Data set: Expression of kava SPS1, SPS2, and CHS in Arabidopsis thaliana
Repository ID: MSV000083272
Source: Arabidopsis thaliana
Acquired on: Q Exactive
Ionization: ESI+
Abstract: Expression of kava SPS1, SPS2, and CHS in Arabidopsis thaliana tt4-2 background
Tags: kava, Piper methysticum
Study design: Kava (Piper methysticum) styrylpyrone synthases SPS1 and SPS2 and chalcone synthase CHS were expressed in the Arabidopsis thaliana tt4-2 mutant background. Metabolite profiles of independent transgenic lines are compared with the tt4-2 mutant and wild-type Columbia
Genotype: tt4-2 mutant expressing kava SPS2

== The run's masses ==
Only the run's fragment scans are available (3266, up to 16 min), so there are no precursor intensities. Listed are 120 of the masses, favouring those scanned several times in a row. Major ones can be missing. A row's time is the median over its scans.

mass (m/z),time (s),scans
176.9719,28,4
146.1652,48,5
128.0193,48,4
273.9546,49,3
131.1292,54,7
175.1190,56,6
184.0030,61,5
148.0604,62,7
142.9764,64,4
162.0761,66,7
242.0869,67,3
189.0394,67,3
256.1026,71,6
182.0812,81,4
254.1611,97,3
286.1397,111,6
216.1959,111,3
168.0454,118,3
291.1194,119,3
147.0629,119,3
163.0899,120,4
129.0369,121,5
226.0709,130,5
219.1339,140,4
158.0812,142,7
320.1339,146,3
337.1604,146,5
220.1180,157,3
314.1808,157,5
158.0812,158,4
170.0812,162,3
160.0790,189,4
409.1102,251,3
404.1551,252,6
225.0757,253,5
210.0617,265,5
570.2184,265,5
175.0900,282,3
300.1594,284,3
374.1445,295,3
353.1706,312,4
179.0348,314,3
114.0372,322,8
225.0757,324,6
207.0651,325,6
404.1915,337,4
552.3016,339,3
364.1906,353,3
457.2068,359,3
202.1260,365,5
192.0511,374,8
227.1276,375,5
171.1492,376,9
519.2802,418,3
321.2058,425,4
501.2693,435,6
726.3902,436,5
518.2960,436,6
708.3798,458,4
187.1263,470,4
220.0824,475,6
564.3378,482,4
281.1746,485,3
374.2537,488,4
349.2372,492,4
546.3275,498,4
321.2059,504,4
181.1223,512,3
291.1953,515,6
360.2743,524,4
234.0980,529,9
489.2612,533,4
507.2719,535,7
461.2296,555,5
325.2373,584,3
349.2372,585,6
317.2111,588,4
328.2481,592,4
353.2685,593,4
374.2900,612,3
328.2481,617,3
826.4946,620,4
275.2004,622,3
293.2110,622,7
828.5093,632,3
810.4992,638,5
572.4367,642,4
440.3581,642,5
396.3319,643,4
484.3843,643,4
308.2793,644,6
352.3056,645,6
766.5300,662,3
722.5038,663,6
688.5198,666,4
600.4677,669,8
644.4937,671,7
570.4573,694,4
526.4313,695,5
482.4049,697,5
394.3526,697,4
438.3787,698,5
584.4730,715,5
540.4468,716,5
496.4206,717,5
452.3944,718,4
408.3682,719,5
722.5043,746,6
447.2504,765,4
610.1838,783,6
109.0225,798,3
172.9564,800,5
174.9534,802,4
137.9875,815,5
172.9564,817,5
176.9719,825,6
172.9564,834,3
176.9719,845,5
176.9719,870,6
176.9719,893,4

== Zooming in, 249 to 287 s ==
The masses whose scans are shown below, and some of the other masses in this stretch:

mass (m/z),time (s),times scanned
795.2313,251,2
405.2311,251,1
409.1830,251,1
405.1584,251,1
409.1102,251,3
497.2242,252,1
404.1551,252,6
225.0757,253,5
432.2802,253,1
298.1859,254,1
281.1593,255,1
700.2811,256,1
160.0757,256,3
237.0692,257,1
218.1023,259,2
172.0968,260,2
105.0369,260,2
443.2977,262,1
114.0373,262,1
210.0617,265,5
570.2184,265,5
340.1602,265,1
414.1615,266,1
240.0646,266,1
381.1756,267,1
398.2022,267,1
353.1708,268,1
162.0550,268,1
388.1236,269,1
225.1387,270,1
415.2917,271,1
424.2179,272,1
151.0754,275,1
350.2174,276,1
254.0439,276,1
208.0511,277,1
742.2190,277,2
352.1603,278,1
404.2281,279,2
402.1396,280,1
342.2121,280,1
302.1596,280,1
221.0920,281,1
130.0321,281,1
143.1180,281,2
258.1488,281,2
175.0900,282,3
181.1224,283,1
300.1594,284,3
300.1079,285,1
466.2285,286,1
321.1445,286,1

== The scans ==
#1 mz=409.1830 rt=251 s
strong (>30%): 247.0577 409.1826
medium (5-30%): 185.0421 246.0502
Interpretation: Tentative composition C19H30NaO8+. Estimated probability 0.58.
Peak formulas, by exact mass:
409.1826 C19H30NaO8+ precursor
247.0577 C11H12NaO5+
185.0421 C6H10NaO5+

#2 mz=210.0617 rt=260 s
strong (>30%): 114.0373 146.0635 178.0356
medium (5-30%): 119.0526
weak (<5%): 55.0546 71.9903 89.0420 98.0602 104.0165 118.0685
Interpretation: Likely formula C7H15NO2S2 ([M+H]+, ion C7H16NO2S2+). Estimated probability 0.95.
Peak formulas, by exact mass:
178.0356 C6H12NOS2+
146.0635 C6H12NOS+
119.0526 C5H11OS+
114.0373 C5H8NS+

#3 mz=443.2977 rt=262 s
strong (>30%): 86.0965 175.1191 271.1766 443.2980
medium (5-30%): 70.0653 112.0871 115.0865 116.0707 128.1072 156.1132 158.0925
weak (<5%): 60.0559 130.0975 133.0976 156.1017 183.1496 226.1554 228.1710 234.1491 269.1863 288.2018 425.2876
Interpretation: Likely formula C20H38N6O5 ([M+H]+, ion C20H39N6O5+). Estimated probability 0.98.
Peak formulas, by exact mass:
443.2980 C20H39N6O5+ precursor
271.1766 C12H23N4O3+
269.1863 C14H25N2O3+
175.1191 C6H15N4O2+
158.0925 C6H12N3O2+
156.1132 C7H14N3O+
128.1072 C7H14NO+
116.0707 C5H10NO2+
115.0865 C5H11N2O+
112.0871 C5H10N3+
86.0965 C5H12N+
70.0653 C4H8N+

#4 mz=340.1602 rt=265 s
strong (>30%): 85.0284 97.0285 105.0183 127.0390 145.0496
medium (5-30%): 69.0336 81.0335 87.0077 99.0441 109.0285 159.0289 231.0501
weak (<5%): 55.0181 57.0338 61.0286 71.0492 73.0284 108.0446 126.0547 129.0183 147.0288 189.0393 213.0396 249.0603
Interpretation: Likely formula C13H22O9 ([M+NH4]+, ion C13H26NO9+). Estimated probability 0.99.
Candidates for C13H22O9 [M+NH4]+, with the chance of each:
CCCCOC1OC(COC(=O)CC(=O)O)C(O)C(O)C1O (in silico), p=11%
CC(C)COC1OC(COC(=O)CC(=O)O)C(O)C(O)C1O (in silico), p=3%
something else, p=86%
Peak formulas, by exact mass:
159.0289 C6H7O5+
147.0288 C5H7O5+
145.0496 C6H9O4+
127.0390 C6H7O3+
109.0285 C6H5O2+
105.0183 C3H5O4+
99.0441 C5H7O2+
97.0285 C5H5O2+
87.0077 C3H3O3+
85.0284 C4H5O2+
81.0335 C5H5O+
69.0336 C4H5O+

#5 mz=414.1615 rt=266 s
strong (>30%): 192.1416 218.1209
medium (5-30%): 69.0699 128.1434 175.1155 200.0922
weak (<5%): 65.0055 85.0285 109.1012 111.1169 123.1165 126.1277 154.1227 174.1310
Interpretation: Fragments with one fitting formula: 128.1434 C8H18N+, 69.0699 C5H9+. Candidate ion formulas, none certain: C16H32NO7S2+ 0.13. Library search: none.

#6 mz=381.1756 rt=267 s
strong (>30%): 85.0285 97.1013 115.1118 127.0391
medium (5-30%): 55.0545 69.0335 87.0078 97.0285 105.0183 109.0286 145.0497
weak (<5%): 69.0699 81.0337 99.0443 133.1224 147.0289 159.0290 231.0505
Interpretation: Likely formula C16H28O10 ([M+H]+, ion C16H29O10+). Estimated probability 0.99. Class: Fatty Acyls.
Peak formulas, by exact mass:
145.0497 C6H9O4+
127.0391 C6H7O3+
115.1118 C7H15O+
109.0286 C6H5O2+
105.0183 C3H5O4+
99.0443 C5H7O2+
97.1013 C7H13+
97.0285 C5H5O2+
87.0078 C3H3O3+
85.0285 C4H5O2+
81.0337 C5H5O+
69.0335 C4H5O+
55.0545 C4H7+

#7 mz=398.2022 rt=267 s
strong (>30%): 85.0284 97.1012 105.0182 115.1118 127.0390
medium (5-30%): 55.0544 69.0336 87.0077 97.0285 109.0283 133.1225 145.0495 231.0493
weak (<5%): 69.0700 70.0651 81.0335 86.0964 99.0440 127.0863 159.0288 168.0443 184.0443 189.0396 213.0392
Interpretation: Elutes with scan 6, and the two masses fit one molecule, C16H28O10, as [M+H]+ there and [M+NH4]+ here. That would make the ion C16H32NO10+.
Peak formulas, by exact mass:
159.0288 C6H7O5+
145.0495 C6H9O4+
133.1225 C7H17O2+
127.0390 C6H7O3+
115.1118 C7H15O+
109.0283 C6H5O2+
105.0182 C3H5O4+
99.0440 C5H7O2+
97.1012 C7H13+
97.0285 C5H5O2+
87.0077 C3H3O3+
85.0284 C4H5O2+
69.0336 C4H5O+
55.0544 C4H7+

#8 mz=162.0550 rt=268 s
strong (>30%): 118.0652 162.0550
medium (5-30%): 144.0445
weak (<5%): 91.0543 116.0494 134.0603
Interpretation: Neutral formula C9H7NO2 ([M+H]+); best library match Indole-3-carboxylic acid, SMILES O=C(O)c1c[nH]c2ccccc12.
Peak formulas, by exact mass:
162.0550 C9H8NO2+ precursor
144.0445 C9H6NO+
134.0603 C8H8NO+
118.0652 C8H8N+
116.0494 C8H6N+
91.0543 C7H7+

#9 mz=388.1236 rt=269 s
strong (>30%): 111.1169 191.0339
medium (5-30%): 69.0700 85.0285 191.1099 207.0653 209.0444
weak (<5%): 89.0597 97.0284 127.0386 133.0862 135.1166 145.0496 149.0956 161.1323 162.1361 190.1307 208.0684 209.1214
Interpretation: Likely formula C16H18O10 ([M+NH4]+, ion C16H22NO10+). Estimated probability 0.99.
Peak formulas, by exact mass:
209.0444 C10H9O5+
207.0653 C11H11O4+
191.0339 C10H7O4+
111.1169 C8H15+
85.0285 C4H5O2+
69.0700 C5H9+

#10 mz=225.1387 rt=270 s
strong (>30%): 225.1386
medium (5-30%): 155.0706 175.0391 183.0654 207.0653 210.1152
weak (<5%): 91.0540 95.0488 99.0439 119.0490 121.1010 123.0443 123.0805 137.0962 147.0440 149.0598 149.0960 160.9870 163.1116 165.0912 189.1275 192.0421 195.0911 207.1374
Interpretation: Fragments with one fitting formula: 121.1010 C9H13+. Formula: undetermined. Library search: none.

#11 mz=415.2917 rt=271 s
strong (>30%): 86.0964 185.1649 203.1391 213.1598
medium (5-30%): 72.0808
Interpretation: Likely formula C20H38N4O5 ([M+H]+, ion C20H39N4O5+). Estimated probability 0.99. Class: Polypeptides.
Peak formulas, by exact mass:
213.1598 C11H21N2O2+
203.1391 C9H19N2O3+
185.1649 C10H21N2O+
86.0964 C5H12N+
72.0808 C4H10N+

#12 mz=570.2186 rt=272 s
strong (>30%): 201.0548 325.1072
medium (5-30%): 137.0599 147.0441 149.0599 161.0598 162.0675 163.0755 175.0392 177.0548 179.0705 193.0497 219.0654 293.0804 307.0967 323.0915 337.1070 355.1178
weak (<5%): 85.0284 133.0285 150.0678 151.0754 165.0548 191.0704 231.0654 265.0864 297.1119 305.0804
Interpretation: Likely formula C26H32O13 ([M+NH4]+, ion C26H36NO13+). Estimated probability 0.99.
Candidates for C26H32O13 [M+NH4]+, with the chance of each:
COc1cc(C=CC(=O)O)ccc1OC(CO)C(O)c1ccc(OC2OC(CO)C(O)C(O)C2O)c(OC)c1, p=8%
COc1cc(C(OC2OC(CO)C(O)C(O)C2O)C(CO)Oc2ccc(C=CC(=O)O)cc2OC)ccc1O (in silico), p=5%
something else, p=87%
Peak formulas, by exact mass:
307.0967 C19H15O4+
305.0804 C19H13O4+
293.0804 C18H13O4+
265.0864 C17H13O3+
231.0654 C13H11O4+
219.0654 C12H11O4+
201.0548 C12H9O3+
193.0497 C10H9O4+
179.0705 C10H11O3+
177.0548 C10H9O3+
175.0392 C10H7O3+
163.0755 C10H11O2+
161.0598 C10H9O2+
149.0599 C9H9O2+
147.0441 C9H7O2+
137.0599 C8H9O2+
133.0285 C8H5O2+

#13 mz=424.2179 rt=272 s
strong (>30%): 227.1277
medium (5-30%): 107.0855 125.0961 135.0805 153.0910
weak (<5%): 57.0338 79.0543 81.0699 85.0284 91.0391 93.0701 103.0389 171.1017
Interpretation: Likely formula C18H30O10 ([M+NH4]+, ion C18H34NO10+). Estimated probability 0.98.
Peak formulas, by exact mass:
227.1277 C12H19O4+
153.0910 C9H13O2+
135.0805 C9H11O+
125.0961 C8H13O+
107.0855 C8H11+
79.0543 C6H7+
57.0338 C3H5O+

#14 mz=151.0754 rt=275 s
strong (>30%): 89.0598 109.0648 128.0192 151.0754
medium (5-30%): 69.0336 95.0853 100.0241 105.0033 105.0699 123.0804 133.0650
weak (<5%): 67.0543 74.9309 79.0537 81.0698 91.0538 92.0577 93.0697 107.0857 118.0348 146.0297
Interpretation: The ion is C9H11O2+.

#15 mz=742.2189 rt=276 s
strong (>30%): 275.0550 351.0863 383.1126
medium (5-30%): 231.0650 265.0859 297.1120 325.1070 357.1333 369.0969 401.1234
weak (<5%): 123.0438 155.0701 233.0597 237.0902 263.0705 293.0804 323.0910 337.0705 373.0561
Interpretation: Tentative composition C32H40NO19+. Estimated probability 0.75.
Peak formulas, by exact mass:
401.1234 C21H21O8+
383.1126 C21H19O7+
369.0969 C20H17O7+
357.1333 C20H21O6+
351.0863 C20H15O6+
325.1070 C19H17O5+
297.1120 C18H17O4+
275.0550 C14H11O6+
265.0859 C17H13O3+
231.0650 C13H11O4+
155.0701 C8H11O3+

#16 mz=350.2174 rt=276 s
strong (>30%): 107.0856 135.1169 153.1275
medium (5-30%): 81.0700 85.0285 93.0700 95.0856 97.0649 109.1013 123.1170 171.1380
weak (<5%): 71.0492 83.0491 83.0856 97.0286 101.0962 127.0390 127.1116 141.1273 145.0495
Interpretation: Likely formula C16H28O7 ([M+NH4]+, ion C16H32NO7+). Estimated probability 0.99.
Peak formulas, by exact mass:
171.1380 C10H19O2+
153.1275 C10H17O+
141.1273 C9H17O+
135.1169 C10H15+
123.1170 C9H15+
109.1013 C8H13+
107.0856 C8H11+
101.0962 C6H13O+
97.0649 C6H9O+
95.0856 C7H11+
93.0700 C7H9+
85.0285 C4H5O2+
81.0700 C6H9+

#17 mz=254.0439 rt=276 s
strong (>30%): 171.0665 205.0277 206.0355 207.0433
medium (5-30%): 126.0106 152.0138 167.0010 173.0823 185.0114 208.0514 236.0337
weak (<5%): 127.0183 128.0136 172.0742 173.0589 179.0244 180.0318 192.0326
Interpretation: Neutral formula C9H8ClN5O2 ([M+H]+); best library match Imidacloprid-olefin, SMILES O=[N+]([O-])Nc1nccn1Cc1ccc(Cl)nc1.
Peak formulas, by exact mass:
236.0337 C9H7ClN5O+
180.0318 C8H7ClN3+
173.0823 C9H9N4+
171.0665 C9H7N4+
126.0106 C6H5ClN+

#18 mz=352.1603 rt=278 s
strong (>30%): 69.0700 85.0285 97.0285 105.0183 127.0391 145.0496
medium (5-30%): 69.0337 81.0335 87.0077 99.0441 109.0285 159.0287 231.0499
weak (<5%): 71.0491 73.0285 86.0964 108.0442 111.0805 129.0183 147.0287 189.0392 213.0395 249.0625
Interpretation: Likely formula C14H22O9 ([M+NH4]+, ion C14H26NO9+). Estimated probability 0.99.
Candidates for C14H22O9 [M+NH4]+, with the chance of each:
CC(C)=CCOC1OC(COC(=O)CC(=O)O)C(O)C(O)C1O (in silico), p=10%
C=CC(C)(C)OC1OC(COC(=O)CC(=O)O)C(O)C(O)C1O (in silico), p=4%
something else, p=86%
Peak formulas, by exact mass:
159.0287 C6H7O5+
145.0496 C6H9O4+
127.0391 C6H7O3+
109.0285 C6H5O2+
105.0183 C3H5O4+
99.0441 C5H7O2+
97.0285 C5H5O2+
87.0077 C3H3O3+
85.0285 C4H5O2+
81.0335 C5H5O+
69.0700 C5H9+
69.0337 C4H5O+

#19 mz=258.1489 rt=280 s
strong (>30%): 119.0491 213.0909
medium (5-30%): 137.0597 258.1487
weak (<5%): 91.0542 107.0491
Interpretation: The ion is C16H20NO2+. Estimated probability 1.00. Class: Benzene and substituted derivatives.
Peak formulas, by exact mass:
258.1487 C16H20NO2+ precursor
213.0909 C14H13O2+
137.0597 C8H9O2+
119.0491 C8H7O+

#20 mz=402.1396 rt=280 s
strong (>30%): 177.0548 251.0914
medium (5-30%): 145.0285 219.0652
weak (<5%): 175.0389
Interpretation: Likely formula C17H20O10 ([M+NH4]+, ion C17H24NO10+). Estimated probability 0.89.
Peak formulas, by exact mass:
251.0914 C13H15O5+
219.0652 C12H11O4+
177.0548 C10H9O3+
145.0285 C9H5O2+

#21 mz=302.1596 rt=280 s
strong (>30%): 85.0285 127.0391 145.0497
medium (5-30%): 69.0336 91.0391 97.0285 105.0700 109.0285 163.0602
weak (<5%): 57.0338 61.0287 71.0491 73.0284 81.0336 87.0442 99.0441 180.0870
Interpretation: Phenylethyl 2-Glucoside, C14H20O6, [M+NH4]+, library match (level 2). SMILES OCC1OC(OCCc2ccccc2)C(O)C(O)C1O Regioisomers cannot be ruled out by MS2.
Peak formulas, by exact mass:
180.0870 C6H14NO5+
163.0602 C6H11O5+
145.0497 C6H9O4+
127.0391 C6H7O3+
109.0285 C6H5O2+
105.0700 C8H9+
99.0441 C5H7O2+
97.0285 C5H5O2+
91.0391 C3H7O3+
87.0442 C4H7O2+
85.0285 C4H5O2+
81.0336 C5H5O+
73.0284 C3H5O2+
69.0336 C4H5O+
61.0287 C2H5O2+
57.0338 C3H5O+

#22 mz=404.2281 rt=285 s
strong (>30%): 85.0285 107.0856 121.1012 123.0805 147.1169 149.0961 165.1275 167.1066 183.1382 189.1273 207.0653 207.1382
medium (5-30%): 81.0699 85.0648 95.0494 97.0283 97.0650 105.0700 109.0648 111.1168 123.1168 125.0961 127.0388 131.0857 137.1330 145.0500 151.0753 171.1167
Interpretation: Likely formula C19H30O8 ([M+NH4]+, ion C19H34NO8+). Estimated probability 0.99.
Peak formulas, by exact mass:
207.1382 C13H19O2+
207.0653 C11H11O4+
189.1273 C13H17O+
183.1382 C11H19O2+
171.1167 C13H15+
167.1066 C10H15O2+
165.1275 C11H17O+
151.0753 C9H11O2+
149.0961 C10H13O+
147.1169 C11H15+
145.0500 C6H9O4+
137.1330 C10H17+
131.0857 C10H11+
127.0388 C6H7O3+
125.0961 C8H13O+
123.1168 C9H15+
123.0805 C8H11O+
121.1012 C9H13+
111.1168 C8H15+
109.0648 C7H9O+
107.0856 C8H11+
105.0700 C8H9+
97.0650 C6H9O+
97.0283 C5H5O2+
95.0494 C6H7O+
85.0648 C5H9O+
85.0285 C4H5O2+
81.0699 C6H9+

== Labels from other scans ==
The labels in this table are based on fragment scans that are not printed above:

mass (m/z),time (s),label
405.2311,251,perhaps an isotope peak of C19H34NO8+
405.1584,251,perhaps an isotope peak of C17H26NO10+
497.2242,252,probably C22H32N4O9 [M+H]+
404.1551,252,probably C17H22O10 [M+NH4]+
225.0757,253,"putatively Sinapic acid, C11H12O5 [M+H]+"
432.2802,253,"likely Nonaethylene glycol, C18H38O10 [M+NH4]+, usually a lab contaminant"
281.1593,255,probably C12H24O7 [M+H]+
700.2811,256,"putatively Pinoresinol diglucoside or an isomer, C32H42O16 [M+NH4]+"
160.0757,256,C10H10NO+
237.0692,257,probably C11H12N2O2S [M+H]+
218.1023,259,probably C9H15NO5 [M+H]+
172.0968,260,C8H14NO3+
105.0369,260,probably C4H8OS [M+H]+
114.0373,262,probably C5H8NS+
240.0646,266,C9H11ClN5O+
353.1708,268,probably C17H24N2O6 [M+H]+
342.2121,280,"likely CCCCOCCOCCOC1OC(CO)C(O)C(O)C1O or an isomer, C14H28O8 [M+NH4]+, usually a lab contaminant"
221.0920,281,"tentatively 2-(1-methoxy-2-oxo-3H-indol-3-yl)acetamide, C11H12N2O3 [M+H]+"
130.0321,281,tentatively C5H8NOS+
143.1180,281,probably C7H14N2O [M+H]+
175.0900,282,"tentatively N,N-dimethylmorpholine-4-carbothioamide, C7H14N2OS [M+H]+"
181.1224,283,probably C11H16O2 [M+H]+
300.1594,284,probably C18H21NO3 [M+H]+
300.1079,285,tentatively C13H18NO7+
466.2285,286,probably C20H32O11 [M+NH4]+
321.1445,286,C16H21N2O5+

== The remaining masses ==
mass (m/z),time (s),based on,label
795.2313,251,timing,probably [2M+Na]+ of the molecule that gives 404.1551 (C17H22O10)
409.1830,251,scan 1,tentatively C19H30NaO8+
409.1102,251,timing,probably [M+Na]+ of the molecule that gives 404.1551 (C17H22O10)
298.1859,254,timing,probably [M+NH4]+ of the molecule that gives 281.1593 (C12H24O7)
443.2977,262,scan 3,probably C20H38N6O5 [M+H]+
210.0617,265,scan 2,probably C7H15NO2S2 [M+H]+
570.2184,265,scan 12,probably C26H32O13 [M+NH4]+
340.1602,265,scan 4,probably C13H22O9 [M+NH4]+
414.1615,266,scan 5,unlabelled
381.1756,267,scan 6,probably C16H28O10 [M+H]+
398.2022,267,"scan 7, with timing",probably [M+NH4]+ of the molecule that gives 381.1756 (C16H28O10)
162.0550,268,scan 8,"putatively Indole-3-carboxylic acid, C9H7NO2 [M+H]+"
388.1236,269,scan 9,probably C16H18O10 [M+NH4]+
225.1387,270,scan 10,unlabelled
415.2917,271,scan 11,probably C20H38N4O5 [M+H]+
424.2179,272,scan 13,probably C18H30O10 [M+NH4]+
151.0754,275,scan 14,probably C9H11O2+
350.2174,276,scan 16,probably C16H28O7 [M+NH4]+
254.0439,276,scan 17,"putatively Imidacloprid-olefin, C9H8ClN5O2 [M+H]+"
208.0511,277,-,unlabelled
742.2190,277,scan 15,tentatively C32H40NO19+
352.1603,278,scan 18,probably C14H22O9 [M+NH4]+
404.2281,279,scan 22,probably C19H30O8 [M+NH4]+
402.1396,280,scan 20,probably C17H20O10 [M+NH4]+
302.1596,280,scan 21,"putatively Phenylethyl 2-Glucoside or an isomer, C14H20O6 [M+NH4]+"
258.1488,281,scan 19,C16H20NO2+

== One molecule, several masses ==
- At 252 s, 3 masses probably come from one molecule, C17H22O10: 404.1551 [M+NH4]+, 409.1102 [M+Na]+ and 795.2313 [2M+Na]+.
- At 255 s, 2 masses probably come from one molecule, C12H24O7: 281.1593 [M+H]+ and 298.1859 [M+NH4]+.
- At 267 s, 2 masses probably come from one molecule, C16H28O10: 381.1756 [M+H]+ and 398.2022 [M+NH4]+.